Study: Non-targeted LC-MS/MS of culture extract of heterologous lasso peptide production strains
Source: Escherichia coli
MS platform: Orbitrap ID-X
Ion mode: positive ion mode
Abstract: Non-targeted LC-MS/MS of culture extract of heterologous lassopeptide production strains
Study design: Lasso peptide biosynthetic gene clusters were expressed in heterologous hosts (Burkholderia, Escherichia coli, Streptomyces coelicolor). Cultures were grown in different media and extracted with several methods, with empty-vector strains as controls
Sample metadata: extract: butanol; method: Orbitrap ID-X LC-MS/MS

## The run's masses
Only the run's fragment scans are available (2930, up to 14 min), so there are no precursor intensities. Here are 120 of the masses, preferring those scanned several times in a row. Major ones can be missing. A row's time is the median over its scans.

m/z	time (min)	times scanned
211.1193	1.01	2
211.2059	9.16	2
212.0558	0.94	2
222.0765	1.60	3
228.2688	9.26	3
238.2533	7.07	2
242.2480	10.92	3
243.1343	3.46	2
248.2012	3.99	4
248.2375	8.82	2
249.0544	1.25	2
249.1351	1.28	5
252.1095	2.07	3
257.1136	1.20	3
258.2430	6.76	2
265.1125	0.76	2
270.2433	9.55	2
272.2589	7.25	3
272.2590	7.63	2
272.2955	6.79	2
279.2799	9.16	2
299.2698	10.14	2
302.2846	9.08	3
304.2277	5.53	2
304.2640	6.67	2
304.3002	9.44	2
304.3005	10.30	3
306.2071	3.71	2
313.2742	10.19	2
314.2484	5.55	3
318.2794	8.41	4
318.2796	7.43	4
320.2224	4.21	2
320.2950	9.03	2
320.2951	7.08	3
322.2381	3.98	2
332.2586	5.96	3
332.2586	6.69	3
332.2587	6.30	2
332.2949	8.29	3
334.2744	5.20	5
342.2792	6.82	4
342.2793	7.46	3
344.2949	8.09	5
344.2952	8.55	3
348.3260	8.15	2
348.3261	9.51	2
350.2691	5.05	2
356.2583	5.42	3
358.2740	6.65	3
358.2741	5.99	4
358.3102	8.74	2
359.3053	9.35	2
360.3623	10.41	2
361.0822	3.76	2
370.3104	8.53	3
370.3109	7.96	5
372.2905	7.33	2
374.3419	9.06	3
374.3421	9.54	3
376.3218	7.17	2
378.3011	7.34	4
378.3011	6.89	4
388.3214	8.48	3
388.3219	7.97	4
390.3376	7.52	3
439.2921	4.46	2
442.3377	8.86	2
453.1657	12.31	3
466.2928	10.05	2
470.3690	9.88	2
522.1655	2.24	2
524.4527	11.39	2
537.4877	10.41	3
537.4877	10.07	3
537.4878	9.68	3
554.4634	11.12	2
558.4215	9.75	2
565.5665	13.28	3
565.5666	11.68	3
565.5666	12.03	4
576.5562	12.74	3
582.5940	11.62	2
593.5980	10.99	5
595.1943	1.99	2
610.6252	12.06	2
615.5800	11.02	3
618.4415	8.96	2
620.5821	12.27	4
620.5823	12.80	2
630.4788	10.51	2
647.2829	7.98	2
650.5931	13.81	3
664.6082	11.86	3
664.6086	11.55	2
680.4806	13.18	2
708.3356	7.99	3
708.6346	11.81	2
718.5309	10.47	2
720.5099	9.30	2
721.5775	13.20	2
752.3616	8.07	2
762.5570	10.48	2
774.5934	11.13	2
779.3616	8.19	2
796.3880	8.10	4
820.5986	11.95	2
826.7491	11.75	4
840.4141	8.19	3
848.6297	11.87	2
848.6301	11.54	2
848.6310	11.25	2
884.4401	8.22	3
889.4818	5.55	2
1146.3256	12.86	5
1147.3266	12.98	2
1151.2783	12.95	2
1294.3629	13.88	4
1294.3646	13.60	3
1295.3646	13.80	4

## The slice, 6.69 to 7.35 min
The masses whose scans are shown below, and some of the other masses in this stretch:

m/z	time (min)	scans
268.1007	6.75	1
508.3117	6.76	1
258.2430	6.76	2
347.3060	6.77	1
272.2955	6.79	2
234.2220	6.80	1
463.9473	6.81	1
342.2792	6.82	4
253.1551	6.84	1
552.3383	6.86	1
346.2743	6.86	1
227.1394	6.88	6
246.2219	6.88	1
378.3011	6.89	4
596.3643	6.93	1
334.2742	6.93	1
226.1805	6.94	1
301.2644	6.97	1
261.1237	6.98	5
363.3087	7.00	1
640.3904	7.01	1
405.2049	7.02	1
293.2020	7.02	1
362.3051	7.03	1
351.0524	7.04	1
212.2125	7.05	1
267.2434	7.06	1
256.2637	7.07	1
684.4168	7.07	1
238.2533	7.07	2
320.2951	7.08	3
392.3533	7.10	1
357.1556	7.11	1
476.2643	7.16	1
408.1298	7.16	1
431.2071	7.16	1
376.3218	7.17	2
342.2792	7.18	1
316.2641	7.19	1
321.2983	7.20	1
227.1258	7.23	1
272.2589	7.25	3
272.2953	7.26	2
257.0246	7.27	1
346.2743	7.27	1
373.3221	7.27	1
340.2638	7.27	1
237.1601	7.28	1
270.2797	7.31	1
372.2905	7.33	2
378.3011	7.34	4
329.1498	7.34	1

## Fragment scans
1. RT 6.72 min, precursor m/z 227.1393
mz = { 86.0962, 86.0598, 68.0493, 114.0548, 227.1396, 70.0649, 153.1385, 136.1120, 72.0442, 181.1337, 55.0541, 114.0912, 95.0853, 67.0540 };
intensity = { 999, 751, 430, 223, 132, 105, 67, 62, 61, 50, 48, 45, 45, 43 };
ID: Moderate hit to cyclo(L-Leu-L-4-Hyp), CC(C)CC1NC(=O)C2CC(O)CN2C1=O; C11H18N2O3 as [M+H]+. The formula is firmer than the structure. (Carboxylic acids and derivatives).
Peak formulas, by exact mass:
  227.1396: C11H19N2O3+ (precursor)
  181.1337: C10H17N2O+ loss of CH2O2
  153.1385: C9H17N2+ loss of C2H2O3
  136.1120: C9H14N+ loss of C2H5NO3
  114.0912: C6H12NO+ loss of C5H7NO2
  114.0548: C5H8NO2+ loss of C6H11NO
  86.0962: C5H12N+ loss of C6H7NO3
  86.0598: C4H8NO+ loss of C7H11NO2
  72.0442: C3H6NO+ loss of C8H13NO2
  70.0649: C4H8N+ loss of C7H11NO3
  68.0493: C4H6N+ loss of C7H13NO3
  67.0540: C5H7+ loss of C6H12N2O3

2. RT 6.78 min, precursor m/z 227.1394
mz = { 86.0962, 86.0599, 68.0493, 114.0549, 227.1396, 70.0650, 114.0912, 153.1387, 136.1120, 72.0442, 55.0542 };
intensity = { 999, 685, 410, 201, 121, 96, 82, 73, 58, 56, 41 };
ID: C11H18N2O3, [M+H]+: cyclo(L-Leu-L-4-Hyp) or an isomer (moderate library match). CC(C)CC1NC(=O)C2CC(O)CN2C1=O. Belongs to Organic acids and derivatives > Carboxylic acids and derivatives.
Peak formulas, by exact mass:
  227.1396: C11H19N2O3+ (precursor)
  153.1387: C9H17N2+ loss of C2H2O3
  136.1120: C9H14N+ loss of C2H5NO3
  114.0912: C6H12NO+ loss of C5H7NO2
  114.0549: C5H8NO2+ loss of C6H11NO
  86.0962: C5H12N+ loss of C6H7NO3
  86.0599: C4H8NO+ loss of C7H11NO2
  72.0442: C3H6NO+ loss of C8H13NO2
  70.0650: C4H8N+ loss of C7H11NO3
  68.0493: C4H6N+ loss of C7H13NO3

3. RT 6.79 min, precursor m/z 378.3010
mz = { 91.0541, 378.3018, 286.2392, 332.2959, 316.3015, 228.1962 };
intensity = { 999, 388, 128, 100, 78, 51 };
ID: Composition C23H40NO3+; not identified further. Estimated probability 1.00.
Peak formulas, by exact mass:
  378.3018: C23H40NO3+ (precursor)
  228.1962: C13H26NO2+ loss of C10H14O
  91.0541: C7H7+

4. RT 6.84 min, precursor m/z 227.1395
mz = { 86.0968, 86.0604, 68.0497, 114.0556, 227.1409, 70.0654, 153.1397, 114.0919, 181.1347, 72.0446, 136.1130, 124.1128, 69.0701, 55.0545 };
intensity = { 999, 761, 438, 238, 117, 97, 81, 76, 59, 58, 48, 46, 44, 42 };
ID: [M+H]+ of C11H18N2O3. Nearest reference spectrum cyclo(L-Leu-L-4-Hyp), CC(C)CC1NC(=O)C2CC(O)CN2C1=O; the fit is partial, so an isomer is as likely. (Organic acids and derivatives / Carboxylic acids and derivatives).
Peak formulas, by exact mass:
  227.1409: C11H19N2O3+ (precursor)
  124.1128: C8H14N+ loss of C3H5NO3
  114.0919: C6H12NO+ loss of C5H7NO2
  114.0556: C5H8NO2+ loss of C6H11NO
  86.0968: C5H12N+ loss of C6H7NO3
  86.0604: C4H8NO+ loss of C7H11NO2
  72.0446: C3H6NO+ loss of C8H13NO2
  70.0654: C4H8N+ loss of C7H11NO3
  69.0701: C5H9+ loss of C6H10N2O3
  68.0497: C4H6N+ loss of C7H13NO3

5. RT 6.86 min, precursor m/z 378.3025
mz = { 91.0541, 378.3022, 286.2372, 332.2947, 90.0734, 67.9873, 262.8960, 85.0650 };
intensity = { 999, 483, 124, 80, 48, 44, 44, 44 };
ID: Composition C23H40NO3+; not identified further. Estimated probability 1.00.
Peak formulas, by exact mass:
  378.3022: C23H40NO3+ (precursor)
  332.2947: C22H38NO+ loss of CH2O2
  286.2372: C16H32NO3+ loss of C7H8
  91.0541: C7H7+
  85.0650: C5H9O+

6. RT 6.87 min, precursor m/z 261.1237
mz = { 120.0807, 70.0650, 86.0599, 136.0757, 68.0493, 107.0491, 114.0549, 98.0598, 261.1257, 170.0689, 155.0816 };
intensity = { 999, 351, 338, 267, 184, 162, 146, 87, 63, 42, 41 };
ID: Composition C14H17N2O3+; not identified further. Estimated probability 1.00. Likely class: Carboxylic acids and derivatives.
Peak formulas, by exact mass:
  261.1257: C14H17N2O3+ (precursor)
  155.0816: C7H11N2O2+ loss of C7H6O
  136.0757: C8H10NO+ loss of C6H7NO2
  120.0807: C8H10N+ loss of C6H7NO3
  114.0549: C5H8NO2+ loss of C9H9NO
  107.0491: C7H7O+ loss of C7H10N2O2
  98.0598: C5H8NO+ loss of C9H9NO2
  86.0599: C4H8NO+ loss of C10H9NO2
  70.0650: C4H8N+ loss of C10H9NO3
  68.0493: C4H6N+ loss of C10H11NO3

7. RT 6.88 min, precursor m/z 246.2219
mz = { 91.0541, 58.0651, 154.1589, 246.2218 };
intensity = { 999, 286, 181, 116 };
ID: Composition C17H28N+; not identified further. Estimated probability 1.00.
Peak formulas, by exact mass:
  246.2218: C17H28N+ (precursor)
  154.1589: C10H20N+ loss of C7H8
  91.0541: C7H7+ loss of C10H21N
  58.0651: C3H8N+ loss of C14H20

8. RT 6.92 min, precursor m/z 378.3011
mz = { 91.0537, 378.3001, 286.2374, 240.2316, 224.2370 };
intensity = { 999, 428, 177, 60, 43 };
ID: Composition C23H40NO3+; not identified further. Estimated probability 0.98.
Peak formulas, by exact mass:
  378.3001: C23H40NO3+ (precursor)
  286.2374: C16H32NO3+ loss of C7H8
  240.2316: C15H30NO+ loss of C8H10O2
  224.2370: C15H30N+ loss of C8H10O3
  91.0537: C7H7+

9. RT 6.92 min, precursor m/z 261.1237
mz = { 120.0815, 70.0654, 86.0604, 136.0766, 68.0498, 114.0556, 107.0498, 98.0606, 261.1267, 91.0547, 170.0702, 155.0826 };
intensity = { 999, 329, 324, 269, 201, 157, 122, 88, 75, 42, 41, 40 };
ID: Ion C14H17N2O3+, likely [M+H]+ of C14H16N2O3; structure open. Estimated probability 0.94. Likely class: Carboxylic acids and derivatives.
Peak formulas, by exact mass:
  120.0815: C8H10N+ loss of C6H7NO3
  114.0556: C5H8NO2+ loss of C9H9NO
  107.0498: C7H7O+ loss of C7H10N2O2
  98.0606: C5H8NO+ loss of C9H9NO2
  91.0547: C7H7+ loss of C7H10N2O3
  86.0604: C4H8NO+ loss of C10H9NO2
  70.0654: C4H8N+ loss of C10H9NO3
  68.0498: C4H6N+ loss of C10H11NO3

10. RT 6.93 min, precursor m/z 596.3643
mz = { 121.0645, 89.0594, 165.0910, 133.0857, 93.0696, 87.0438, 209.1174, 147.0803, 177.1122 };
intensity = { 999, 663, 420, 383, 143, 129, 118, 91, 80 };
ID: [M+NH4]+ of C28H50O12, probably OCCOCCOCCOCCOCCOCCOCCOCCOCCOCCOCCOc1ccccc1. Estimated probability 0.77. Likely class: Phenol ethers.
Peak formulas, by exact mass:
  209.1174: C12H17O3+ from *CCOCCOCCOc1ccccc1
  177.1122: C8H17O4+ from *CCOCCOCCOCCO
  165.0910: C10H13O2+ from *CCOCCOc1ccccc1
  147.0803: C10H11O+
  133.0857: C6H13O3+ from *CCOCCOCCO
  121.0645: C8H9O+ from *CCOc1ccccc1
  93.0696: C7H9+
  89.0594: C4H9O2+ from *CCOCCO
  87.0438: C4H7O2+
Possible structures for C28H50O12 [M+NH4]+ (probability):
  77% OCCOCCOCCOCCOCCOCCOCCOCCOCCOCCOCCOc1ccccc1
  23% not listed

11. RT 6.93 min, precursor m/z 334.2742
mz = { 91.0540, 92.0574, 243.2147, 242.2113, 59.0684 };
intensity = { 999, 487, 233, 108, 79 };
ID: Ion C21H36NO2+, likely [M]+ of C21H36NO2; structure open. Estimated probability 0.88.
Peak formulas, by exact mass:
  242.2113: C14H28NO2+ loss of C7H8
  91.0540: C7H7+
Possible structures for C21H36NO2 [M]+ (probability):
  23% C[N+](C)(CCCCCCCCCCCC(=O)O)Cc1ccccc1 (in silico)
  77% not listed

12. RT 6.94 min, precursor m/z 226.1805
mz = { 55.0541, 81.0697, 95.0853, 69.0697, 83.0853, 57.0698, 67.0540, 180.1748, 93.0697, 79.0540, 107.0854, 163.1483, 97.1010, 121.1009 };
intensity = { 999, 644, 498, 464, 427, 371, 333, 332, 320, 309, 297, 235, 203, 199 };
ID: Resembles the [M+H-H2O]+ spectrum of FA 13:1;O2 (m/z 227.1642); the precursor differs by +HN -O. (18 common, 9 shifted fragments) Ion formula C13H24NO2+. Likely change: O replaced by NH (such as acid to amide). The formula is firmer than the structure.
Peak formulas, by exact mass:
  180.1748: C12H22N+ loss of CH2O2
  163.1483: C12H19+ loss of CH5NO2
  121.1009: C9H13+ loss of C4H11NO2
  107.0854: C8H11+ loss of C5H13NO2
  97.1010: C7H13+ loss of C6H11NO2
  95.0853: C7H11+ loss of C6H13NO2
  93.0697: C7H9+ loss of C6H15NO2
  83.0853: C6H11+ loss of C7H13NO2
  81.0697: C6H9+ loss of C7H15NO2
  79.0540: C6H7+ loss of C7H17NO2
  69.0697: C5H9+ loss of C8H15NO2
  67.0540: C5H7+ loss of C8H17NO2
  57.0698: C4H9+ loss of C9H15NO2
  55.0541: C4H7+ loss of C9H17NO2

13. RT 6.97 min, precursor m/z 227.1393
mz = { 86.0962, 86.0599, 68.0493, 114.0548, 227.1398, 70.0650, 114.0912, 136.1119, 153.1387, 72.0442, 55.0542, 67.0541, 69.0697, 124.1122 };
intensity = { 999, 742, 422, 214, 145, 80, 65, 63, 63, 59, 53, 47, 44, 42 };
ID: [M+H]+ of C11H18N2O3. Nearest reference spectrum cyclo(L-Leu-L-4-Hyp), CC(C)CC1NC(=O)C2CC(O)CN2C1=O; the fit is partial, so an isomer is as likely. Compound class: Organic acids and derivatives / Carboxylic acids and derivatives.
Peak formulas, by exact mass:
  227.1398: C11H19N2O3+ (precursor)
  153.1387: C9H17N2+ loss of C2H2O3
  136.1119: C9H14N+ loss of C2H5NO3
  124.1122: C8H14N+ loss of C3H5NO3
  114.0912: C6H12NO+ loss of C5H7NO2
  114.0548: C5H8NO2+ loss of C6H11NO
  86.0962: C5H12N+ loss of C6H7NO3
  86.0599: C4H8NO+ loss of C7H11NO2
  72.0442: C3H6NO+ loss of C8H13NO2
  70.0650: C4H8N+ loss of C7H11NO3
  69.0697: C5H9+ loss of C6H10N2O3
  68.0493: C4H6N+ loss of C7H13NO3
  67.0541: C5H7+ loss of C6H12N2O3

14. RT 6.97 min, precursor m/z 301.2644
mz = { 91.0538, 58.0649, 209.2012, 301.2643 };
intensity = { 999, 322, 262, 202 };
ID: Ion C20H33N2+, likely [M]+ of C20H33N2; structure open. Estimated probability 0.87.
Peak formulas, by exact mass:
  301.2643: C20H33N2+ (precursor)
  209.2012: C13H25N2+ loss of C7H8
  91.0538: C7H7+
  58.0649: C3H8N+
Possible structures for C20H33N2 [M]+ (probability):
  23% C[N+](C)(CCCCCCCCCCC#N)Cc1ccccc1 (in silico)
  77% not listed

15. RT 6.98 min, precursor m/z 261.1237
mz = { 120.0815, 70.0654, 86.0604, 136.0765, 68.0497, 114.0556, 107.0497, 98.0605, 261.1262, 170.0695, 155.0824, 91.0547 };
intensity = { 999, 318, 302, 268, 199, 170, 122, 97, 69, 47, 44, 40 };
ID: Ion C14H17N2O3+, likely [M+H]+ of C14H16N2O3; structure open. Estimated probability 0.94. Likely class: Carboxylic acids and derivatives.
Peak formulas, by exact mass:
  261.1262: C14H17N2O3+ (precursor)
  136.0765: C8H10NO+ loss of C6H7NO2
  120.0815: C8H10N+ loss of C6H7NO3
  114.0556: C5H8NO2+ loss of C9H9NO
  107.0497: C7H7O+ loss of C7H10N2O2
  98.0605: C5H8NO+ loss of C9H9NO2
  91.0547: C7H7+ loss of C7H10N2O3
  86.0604: C4H8NO+ loss of C10H9NO2
  70.0654: C4H8N+ loss of C10H9NO3
  68.0497: C4H6N+ loss of C10H11NO3

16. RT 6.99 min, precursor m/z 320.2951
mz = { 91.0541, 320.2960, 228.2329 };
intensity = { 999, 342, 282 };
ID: Composition C21H38NO+; not identified further. Estimated probability 1.00. Likely class: Benzene and substituted derivatives.
Peak formulas, by exact mass:
  320.2960: C21H38NO+ (precursor)
  228.2329: C14H30NO+ loss of C7H8
  91.0541: C7H7+
Possible structures for C21H38NO [M]+ (probability):
  18% benzyl-(2-hydroxydodecyl)-dimethylazanium, CCCCCCCCCCC(O)C[N+](C)(C)Cc1ccccc1
  12% benzyl-(12-hydroxydodecyl)-dimethylazanium, C[N+](C)(CCCCCCCCCCCCO)Cc1ccccc1
  5% benzyl-(11-hydroxydodecyl)-dimethylazanium, CC(O)CCCCCCCCCC[N+](C)(C)Cc1ccccc1
  65% not listed

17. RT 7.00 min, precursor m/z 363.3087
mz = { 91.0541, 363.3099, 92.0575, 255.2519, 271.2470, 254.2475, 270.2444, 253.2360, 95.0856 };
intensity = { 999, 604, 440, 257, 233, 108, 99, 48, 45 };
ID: [M]+ of C23H40NO2; probably C[N+](C)(CCCCCCCCCCCCCC(=O)O)Cc1ccccc1 or a near isomer. The selected precursor is its M+1 isotope peak. Estimated probability 0.70.

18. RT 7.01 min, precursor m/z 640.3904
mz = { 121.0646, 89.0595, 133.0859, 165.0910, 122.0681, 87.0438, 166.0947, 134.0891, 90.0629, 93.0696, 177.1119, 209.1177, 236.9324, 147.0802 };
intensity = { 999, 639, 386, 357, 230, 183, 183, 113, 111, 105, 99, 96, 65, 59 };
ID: [M+NH4]+ of C30H54O13, probably OCCOCCOCCOCCOCCOCCOCCOCCOCCOCCOCCOCCOc1ccccc1. Estimated probability 0.73. Likely class: Phenol ethers.
Peak formulas, by exact mass:
  209.1177: C12H17O3+ from *CCOCCOCCOc1ccccc1
  177.1119: C8H17O4+ from *CCOCCOCCOCCO
  165.0910: C10H13O2+ from *CCOCCOc1ccccc1
  147.0802: C10H11O+
  133.0859: C6H13O3+ from *CCOCCOCCO
  121.0646: C8H9O+ from *CCOc1ccccc1
  93.0696: C7H9+
  89.0595: C4H9O2+ from *CCOCCO
  87.0438: C4H7O2+
Possible structures for C30H54O13 [M+NH4]+ (probability):
  73% OCCOCCOCCOCCOCCOCCOCCOCCOCCOCCOCCOCCOc1ccccc1
  27% not listed

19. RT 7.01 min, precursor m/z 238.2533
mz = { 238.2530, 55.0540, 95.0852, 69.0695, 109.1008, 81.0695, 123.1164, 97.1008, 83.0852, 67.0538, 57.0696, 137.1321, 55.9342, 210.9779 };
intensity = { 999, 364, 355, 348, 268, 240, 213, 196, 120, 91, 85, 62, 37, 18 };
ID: Composition C16H32N+; not identified further. Estimated probability 1.00.
Peak formulas, by exact mass:
  238.2530: C16H32N+ (precursor)
  137.1321: C10H17+ loss of C6H15N
  123.1164: C9H15+ loss of C7H17N
  109.1008: C8H13+ loss of C8H19N
  97.1008: C7H13+ loss of C9H19N
  95.0852: C7H11+ loss of C9H21N
  83.0852: C6H11+ loss of C10H21N
  81.0695: C6H9+ loss of C10H23N
  69.0695: C5H9+ loss of C11H23N
  67.0538: C5H7+ loss of C11H25N
  57.0696: C4H9+ loss of C12H23N
  55.0540: C4H7+ loss of C12H25N

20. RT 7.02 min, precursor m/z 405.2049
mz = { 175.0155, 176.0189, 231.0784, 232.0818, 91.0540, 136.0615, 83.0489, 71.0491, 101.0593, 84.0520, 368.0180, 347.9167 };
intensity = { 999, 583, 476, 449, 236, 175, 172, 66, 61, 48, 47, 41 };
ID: Fragments with one fitting formula: 136.0615 C5H6N5+, 101.0593 C5H9O2+, 91.0540 C7H7+, 83.0489 C5H7O+, 71.0491 C4H7O+. Commonly read as 136.0615 (protonated adenine), 91.0540 (benzyl or tropylium), though other structures fit. No confident formula. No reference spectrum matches.

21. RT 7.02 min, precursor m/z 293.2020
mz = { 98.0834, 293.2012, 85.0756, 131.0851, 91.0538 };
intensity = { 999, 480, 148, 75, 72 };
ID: Ion formula probably C20H25N2+. Estimated probability 0.82.
Peak formulas, by exact mass:
  293.2012: C20H25N2+ (precursor)
  131.0851: C10H11+ loss of C10H14N2
  91.0538: C7H7+
  85.0756: C4H9N2+

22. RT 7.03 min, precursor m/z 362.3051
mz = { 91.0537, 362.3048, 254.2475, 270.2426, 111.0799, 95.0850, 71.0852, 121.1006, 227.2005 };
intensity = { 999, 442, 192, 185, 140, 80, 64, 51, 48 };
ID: Ion C23H40NO2+, likely [M]+ of C23H40NO2; structure open. Estimated probability 0.86. Likely class: Benzene and substituted derivatives.
Peak formulas, by exact mass:
  362.3048: C23H40NO2+ (precursor)
  270.2426: C16H32NO2+ loss of C7H8
  254.2475: C16H32NO+ loss of C7H8O
  227.2005: C14H27O2+ loss of C9H13N
  121.1006: C9H13+
  111.0799: C7H11O+
  95.0850: C7H11+
  91.0537: C7H7+
  71.0852: C5H11+

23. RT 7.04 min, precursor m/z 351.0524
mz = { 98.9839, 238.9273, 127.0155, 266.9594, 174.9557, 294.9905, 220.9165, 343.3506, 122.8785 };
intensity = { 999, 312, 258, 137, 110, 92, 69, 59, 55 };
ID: Likely inorganic or metal-containing ion. Estimated probability 0.80.

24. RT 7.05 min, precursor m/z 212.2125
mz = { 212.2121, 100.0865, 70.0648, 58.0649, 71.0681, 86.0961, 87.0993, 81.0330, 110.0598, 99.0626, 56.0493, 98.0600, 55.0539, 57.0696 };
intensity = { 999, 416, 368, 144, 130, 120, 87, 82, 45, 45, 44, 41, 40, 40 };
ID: Ion C12H26N3+, likely [M+H]+ of C12H25N3; structure open. Estimated probability 0.72.
Peak formulas, by exact mass:
  212.2121: C12H26N3+ (precursor)
  100.0865: C4H10N3+ loss of C8H16
  86.0961: C5H12N+ loss of C7H14N2
  70.0648: C4H8N+ loss of C8H18N2
  58.0649: C3H8N+ loss of C9H18N2
  57.0696: C4H9+ loss of C8H17N3
  56.0493: C3H6N+ loss of C9H20N2
  55.0539: C4H7+ loss of C8H19N3
Possible structures for C12H25N3 [M+H]+ (probability):
  17% CCC(CC)(CC)CNC1=NCC(C)N1
  5% 1-methyl-N-(1-methylpiperidin-4-yl)piperidin-4-amine, CN1CCC(NC2CCN(C)CC2)CC1
  5% CC(C)CC(C)(C)CNC1=NCC(C)N1
  73% not listed

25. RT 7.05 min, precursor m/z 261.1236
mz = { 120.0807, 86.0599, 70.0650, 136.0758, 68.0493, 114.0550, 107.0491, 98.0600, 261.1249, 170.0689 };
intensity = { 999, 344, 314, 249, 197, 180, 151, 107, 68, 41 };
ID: Ion C14H17N2O3+, likely [M+H]+ of C14H16N2O3; structure open. Estimated probability 0.94. Likely class: Carboxylic acids and derivatives.
Peak formulas, by exact mass:
  261.1249: C14H17N2O3+ (precursor)
  136.0758: C8H10NO+ loss of C6H7NO2
  120.0807: C8H10N+ loss of C6H7NO3
  114.0550: C5H8NO2+ loss of C9H9NO
  107.0491: C7H7O+ loss of C7H10N2O2
  98.0600: C5H8NO+ loss of C9H9NO2
  86.0599: C4H8NO+ loss of C10H9NO2
  70.0650: C4H8N+ loss of C10H9NO3
  68.0493: C4H6N+ loss of C10H11NO3

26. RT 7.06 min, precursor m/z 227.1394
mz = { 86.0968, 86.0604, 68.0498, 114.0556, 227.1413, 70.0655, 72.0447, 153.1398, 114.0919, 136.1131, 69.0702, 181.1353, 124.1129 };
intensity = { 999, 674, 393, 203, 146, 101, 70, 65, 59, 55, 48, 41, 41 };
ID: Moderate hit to cyclo(L-Leu-L-4-Hyp), CC(C)CC1NC(=O)C2CC(O)CN2C1=O; C11H18N2O3 as [M+H]+. The formula is firmer than the structure. Compound class: Carboxylic acids and derivatives.
Peak formulas, by exact mass:
  227.1413: C11H19N2O3+ (precursor)
  124.1129: C8H14N+ loss of C3H5NO3
  114.0919: C6H12NO+ loss of C5H7NO2
  114.0556: C5H8NO2+ loss of C6H11NO
  86.0968: C5H12N+ loss of C6H7NO3
  86.0604: C4H8NO+ loss of C7H11NO2
  72.0447: C3H6NO+ loss of C8H13NO2
  70.0655: C4H8N+ loss of C7H11NO3
  69.0702: C5H9+ loss of C6H10N2O3
  68.0498: C4H6N+ loss of C7H13NO3

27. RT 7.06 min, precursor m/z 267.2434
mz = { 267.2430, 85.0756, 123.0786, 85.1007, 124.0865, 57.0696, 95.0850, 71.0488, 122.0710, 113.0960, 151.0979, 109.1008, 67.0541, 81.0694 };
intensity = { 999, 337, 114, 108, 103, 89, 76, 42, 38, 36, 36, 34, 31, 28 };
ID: Ion formula probably C16H31N2O+. Estimated probability 0.75.
Peak formulas, by exact mass:
  267.2430: C16H31N2O+ (precursor)
  113.0960: C7H13O+ loss of C9H18N2
  109.1008: C8H13+ loss of C8H18N2O
  95.0850: C7H11+ loss of C9H20N2O
  85.1007: C6H13+ loss of C10H18N2O
  85.0756: C4H9N2+ loss of C12H22O
  81.0694: C6H9+ loss of C10H22N2O
  71.0488: C4H7O+ loss of C12H24N2
  67.0541: C5H7+
  57.0696: C4H9+
Possible structures for C16H30N2O [M+H]+ (probability):
  12% N-(3-cyanopropyl)dodecanamide, CCCCCCCCCCCC(=O)NCCCC#N
  4% CCCCCCCCCCCC(=O)NC(=N)C1CC1 (in silico)
  84% not listed

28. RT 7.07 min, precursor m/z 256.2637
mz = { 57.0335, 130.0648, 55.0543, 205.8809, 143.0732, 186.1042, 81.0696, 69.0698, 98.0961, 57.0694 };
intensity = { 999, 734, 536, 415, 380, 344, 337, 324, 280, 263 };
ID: Ion formula probably C16H34NO+. Estimated probability 0.85.
Peak formulas, by exact mass:
  98.0961: C6H12N+ loss of C10H22O
  81.0696: C6H9+
  69.0698: C5H9+ loss of C11H25NO
  57.0694: C4H9+ loss of C12H25NO
  57.0335: C3H5O+ loss of C13H29N
  55.0543: C4H7+

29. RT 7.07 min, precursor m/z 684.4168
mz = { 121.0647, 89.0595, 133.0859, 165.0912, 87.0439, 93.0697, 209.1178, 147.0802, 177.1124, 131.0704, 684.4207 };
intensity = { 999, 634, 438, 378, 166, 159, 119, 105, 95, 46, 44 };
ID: Tentatively OCCOCCOCCOCCOCCOCCOCCOCCOCCOCCOCCOCCOCCOc1ccccc1 (C32H58O14, [M+NH4]+). Estimated probability 0.60. Likely class: Phenol ethers.
Peak formulas, by exact mass:
  684.4207: C32H62NO14+ (precursor)
  209.1178: C12H17O3+
  177.1124: C8H17O4+
  165.0912: C10H13O2+
  147.0802: C10H11O+
  133.0859: C6H13O3+
  131.0704: C6H11O3+
  121.0647: C8H9O+
  93.0697: C7H9+
  89.0595: C4H9O2+
  87.0439: C4H7O2+
Possible structures for C32H58O14 [M+NH4]+ (probability):
  60% OCCOCCOCCOCCOCCOCCOCCOCCOCCOCCOCCOCCOCCOc1ccccc1
  40% not listed

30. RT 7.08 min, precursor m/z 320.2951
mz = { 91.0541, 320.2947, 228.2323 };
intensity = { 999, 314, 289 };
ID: Composition C21H38NO+; not identified further. Estimated probability 1.00. Likely class: Benzene and substituted derivatives.
Peak formulas, by exact mass:
  320.2947: C21H38NO+ (precursor)
  228.2323: C14H30NO+ loss of C7H8
  91.0541: C7H7+
Possible structures for C21H38NO [M]+ (probability):
  18% benzyl-(2-hydroxydodecyl)-dimethylazanium, CCCCCCCCCCC(O)C[N+](C)(C)Cc1ccccc1
  12% benzyl-(12-hydroxydodecyl)-dimethylazanium, C[N+](C)(CCCCCCCCCCCCO)Cc1ccccc1
  5% benzyl-(11-hydroxydodecyl)-dimethylazanium, CC(O)CCCCCCCCCC[N+](C)(C)Cc1ccccc1
  65% not listed

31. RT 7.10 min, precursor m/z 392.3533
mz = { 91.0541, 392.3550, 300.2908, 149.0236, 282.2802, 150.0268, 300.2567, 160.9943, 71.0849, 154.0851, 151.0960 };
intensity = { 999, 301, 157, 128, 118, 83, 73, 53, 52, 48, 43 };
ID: Composition C25H46NO2+; not identified further. Estimated probability 0.94.
Peak formulas, by exact mass:
  392.3550: C25H46NO2+ (precursor)
  154.0851: C8H12NO2+
  91.0541: C7H7+
  71.0849: C5H11+

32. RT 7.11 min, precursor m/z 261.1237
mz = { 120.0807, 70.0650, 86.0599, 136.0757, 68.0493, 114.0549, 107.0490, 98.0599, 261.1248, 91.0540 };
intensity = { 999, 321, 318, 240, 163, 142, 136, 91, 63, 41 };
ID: Ion C14H17N2O3+, likely [M+H]+ of C14H16N2O3; structure open. Estimated probability 0.94. Likely class: Carboxylic acids and derivatives.
Peak formulas, by exact mass:
  261.1248: C14H17N2O3+ (precursor)
  136.0757: C8H10NO+ loss of C6H7NO2
  120.0807: C8H10N+ loss of C6H7NO3
  114.0549: C5H8NO2+ loss of C9H9NO
  107.0490: C7H7O+ loss of C7H10N2O2
  98.0599: C5H8NO+ loss of C9H9NO2
  91.0540: C7H7+ loss of C7H10N2O3
  86.0599: C4H8NO+ loss of C10H9NO2
  70.0650: C4H8N+ loss of C10H9NO3
  68.0493: C4H6N+ loss of C10H11NO3

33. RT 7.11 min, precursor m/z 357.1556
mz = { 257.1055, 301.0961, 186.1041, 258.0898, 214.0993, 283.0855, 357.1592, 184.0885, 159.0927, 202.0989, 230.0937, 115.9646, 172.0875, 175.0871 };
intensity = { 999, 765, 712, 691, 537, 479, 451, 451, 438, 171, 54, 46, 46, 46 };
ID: Ion C18H21N4O4+, likely [M+H]+ of C18H20N4O4; structure open.

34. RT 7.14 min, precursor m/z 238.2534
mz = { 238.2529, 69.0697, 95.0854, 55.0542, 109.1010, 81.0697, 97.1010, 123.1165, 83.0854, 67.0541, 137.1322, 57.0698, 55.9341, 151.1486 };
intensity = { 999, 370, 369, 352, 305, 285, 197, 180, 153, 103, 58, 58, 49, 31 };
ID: Composition C16H32N+; not identified further. Estimated probability 1.00.
Peak formulas, by exact mass:
  238.2529: C16H32N+ (precursor)
  151.1486: C11H19+ loss of C5H13N
  137.1322: C10H17+ loss of C6H15N
  123.1165: C9H15+ loss of C7H17N
  109.1010: C8H13+ loss of C8H19N
  97.1010: C7H13+ loss of C9H19N
  95.0854: C7H11+ loss of C9H21N
  83.0854: C6H11+ loss of C10H21N
  81.0697: C6H9+ loss of C10H23N
  69.0697: C5H9+ loss of C11H23N
  67.0541: C5H7+ loss of C11H25N
  57.0698: C4H9+ loss of C12H23N
  55.0542: C4H7+ loss of C12H25N

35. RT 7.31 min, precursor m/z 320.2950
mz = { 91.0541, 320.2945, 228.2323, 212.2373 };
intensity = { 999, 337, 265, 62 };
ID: Composition C21H38NO+; not identified further. Estimated probability 1.00. Likely class: Benzene and substituted derivatives.
Peak formulas, by exact mass:
  320.2945: C21H38NO+ (precursor)
  228.2323: C14H30NO+ loss of C7H8
  212.2373: C14H30N+ loss of C7H8O
  91.0541: C7H7+
Possible structures for C21H38NO [M]+ (probability):
  18% benzyl-(2-hydroxydodecyl)-dimethylazanium, CCCCCCCCCCC(O)C[N+](C)(C)Cc1ccccc1
  12% benzyl-(12-hydroxydodecyl)-dimethylazanium, C[N+](C)(CCCCCCCCCCCCO)Cc1ccccc1
  5% benzyl-(11-hydroxydodecyl)-dimethylazanium, CC(O)CCCCCCCCCC[N+](C)(C)Cc1ccccc1
  65% not listed

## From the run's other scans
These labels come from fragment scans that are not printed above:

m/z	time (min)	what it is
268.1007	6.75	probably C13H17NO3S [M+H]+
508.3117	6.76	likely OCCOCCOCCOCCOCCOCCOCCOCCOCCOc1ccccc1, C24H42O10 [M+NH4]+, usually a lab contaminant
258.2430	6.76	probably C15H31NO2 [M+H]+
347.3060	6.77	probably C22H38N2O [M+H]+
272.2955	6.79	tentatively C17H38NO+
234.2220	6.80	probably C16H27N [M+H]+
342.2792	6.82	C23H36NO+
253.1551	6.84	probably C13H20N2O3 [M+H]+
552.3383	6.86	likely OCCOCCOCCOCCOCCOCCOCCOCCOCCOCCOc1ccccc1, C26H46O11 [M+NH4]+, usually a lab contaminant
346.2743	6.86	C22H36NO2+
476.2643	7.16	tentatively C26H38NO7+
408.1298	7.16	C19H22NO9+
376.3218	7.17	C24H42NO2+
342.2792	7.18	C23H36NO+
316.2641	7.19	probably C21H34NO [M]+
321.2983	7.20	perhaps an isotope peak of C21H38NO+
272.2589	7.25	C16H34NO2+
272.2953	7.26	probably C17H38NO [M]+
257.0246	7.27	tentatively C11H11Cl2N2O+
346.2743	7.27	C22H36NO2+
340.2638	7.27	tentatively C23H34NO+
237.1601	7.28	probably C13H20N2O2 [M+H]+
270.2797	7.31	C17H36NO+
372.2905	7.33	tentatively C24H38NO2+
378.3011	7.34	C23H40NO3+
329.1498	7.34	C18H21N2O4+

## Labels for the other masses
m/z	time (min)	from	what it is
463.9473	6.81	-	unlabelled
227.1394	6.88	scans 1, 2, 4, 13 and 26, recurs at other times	tentatively cyclo(L-Leu-L-4-Hyp) or an isomer, C11H18N2O3 [M+H]+ (perhaps background, or a peak's tail)
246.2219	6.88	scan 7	C17H28N+
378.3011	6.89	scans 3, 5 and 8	C23H40NO3+
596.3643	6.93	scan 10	likely OCCOCCOCCOCCOCCOCCOCCOCCOCCOCCOCCOc1ccccc1, C28H50O12 [M+NH4]+, usually a lab contaminant
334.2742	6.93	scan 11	probably C21H36NO2 [M]+
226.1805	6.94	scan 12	C13H24NO2+
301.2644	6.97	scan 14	probably C20H33N2 [M]+
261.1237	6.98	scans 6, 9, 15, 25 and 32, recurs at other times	probably C14H16N2O3 [M+H]+ (perhaps background, or a peak's tail)
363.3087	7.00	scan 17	perhaps an isotope peak of C23H40NO2+
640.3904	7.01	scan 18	likely OCCOCCOCCOCCOCCOCCOCCOCCOCCOCCOCCOCCOc1ccccc1, C30H54O13 [M+NH4]+, usually a lab contaminant
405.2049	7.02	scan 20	unlabelled
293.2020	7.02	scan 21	tentatively C20H25N2+
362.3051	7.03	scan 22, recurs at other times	probably C23H40NO2 [M]+ (perhaps background, or a peak's tail)
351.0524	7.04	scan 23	probably an inorganic or metal-containing ion
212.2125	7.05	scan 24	probably C12H25N3 [M+H]+
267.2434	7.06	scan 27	tentatively C16H31N2O+
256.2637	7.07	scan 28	tentatively C16H34NO+
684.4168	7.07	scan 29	tentatively OCCOCCOCCOCCOCCOCCOCCOCCOCCOCCOCCOCCOCCOc1ccccc1, C32H58O14 [M+NH4]+, usually a lab contaminant
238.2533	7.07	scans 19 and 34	C16H32N+
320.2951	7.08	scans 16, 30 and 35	C21H38NO+
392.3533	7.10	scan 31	C25H46NO2+
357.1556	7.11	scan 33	probably C18H20N4O4 [M+H]+
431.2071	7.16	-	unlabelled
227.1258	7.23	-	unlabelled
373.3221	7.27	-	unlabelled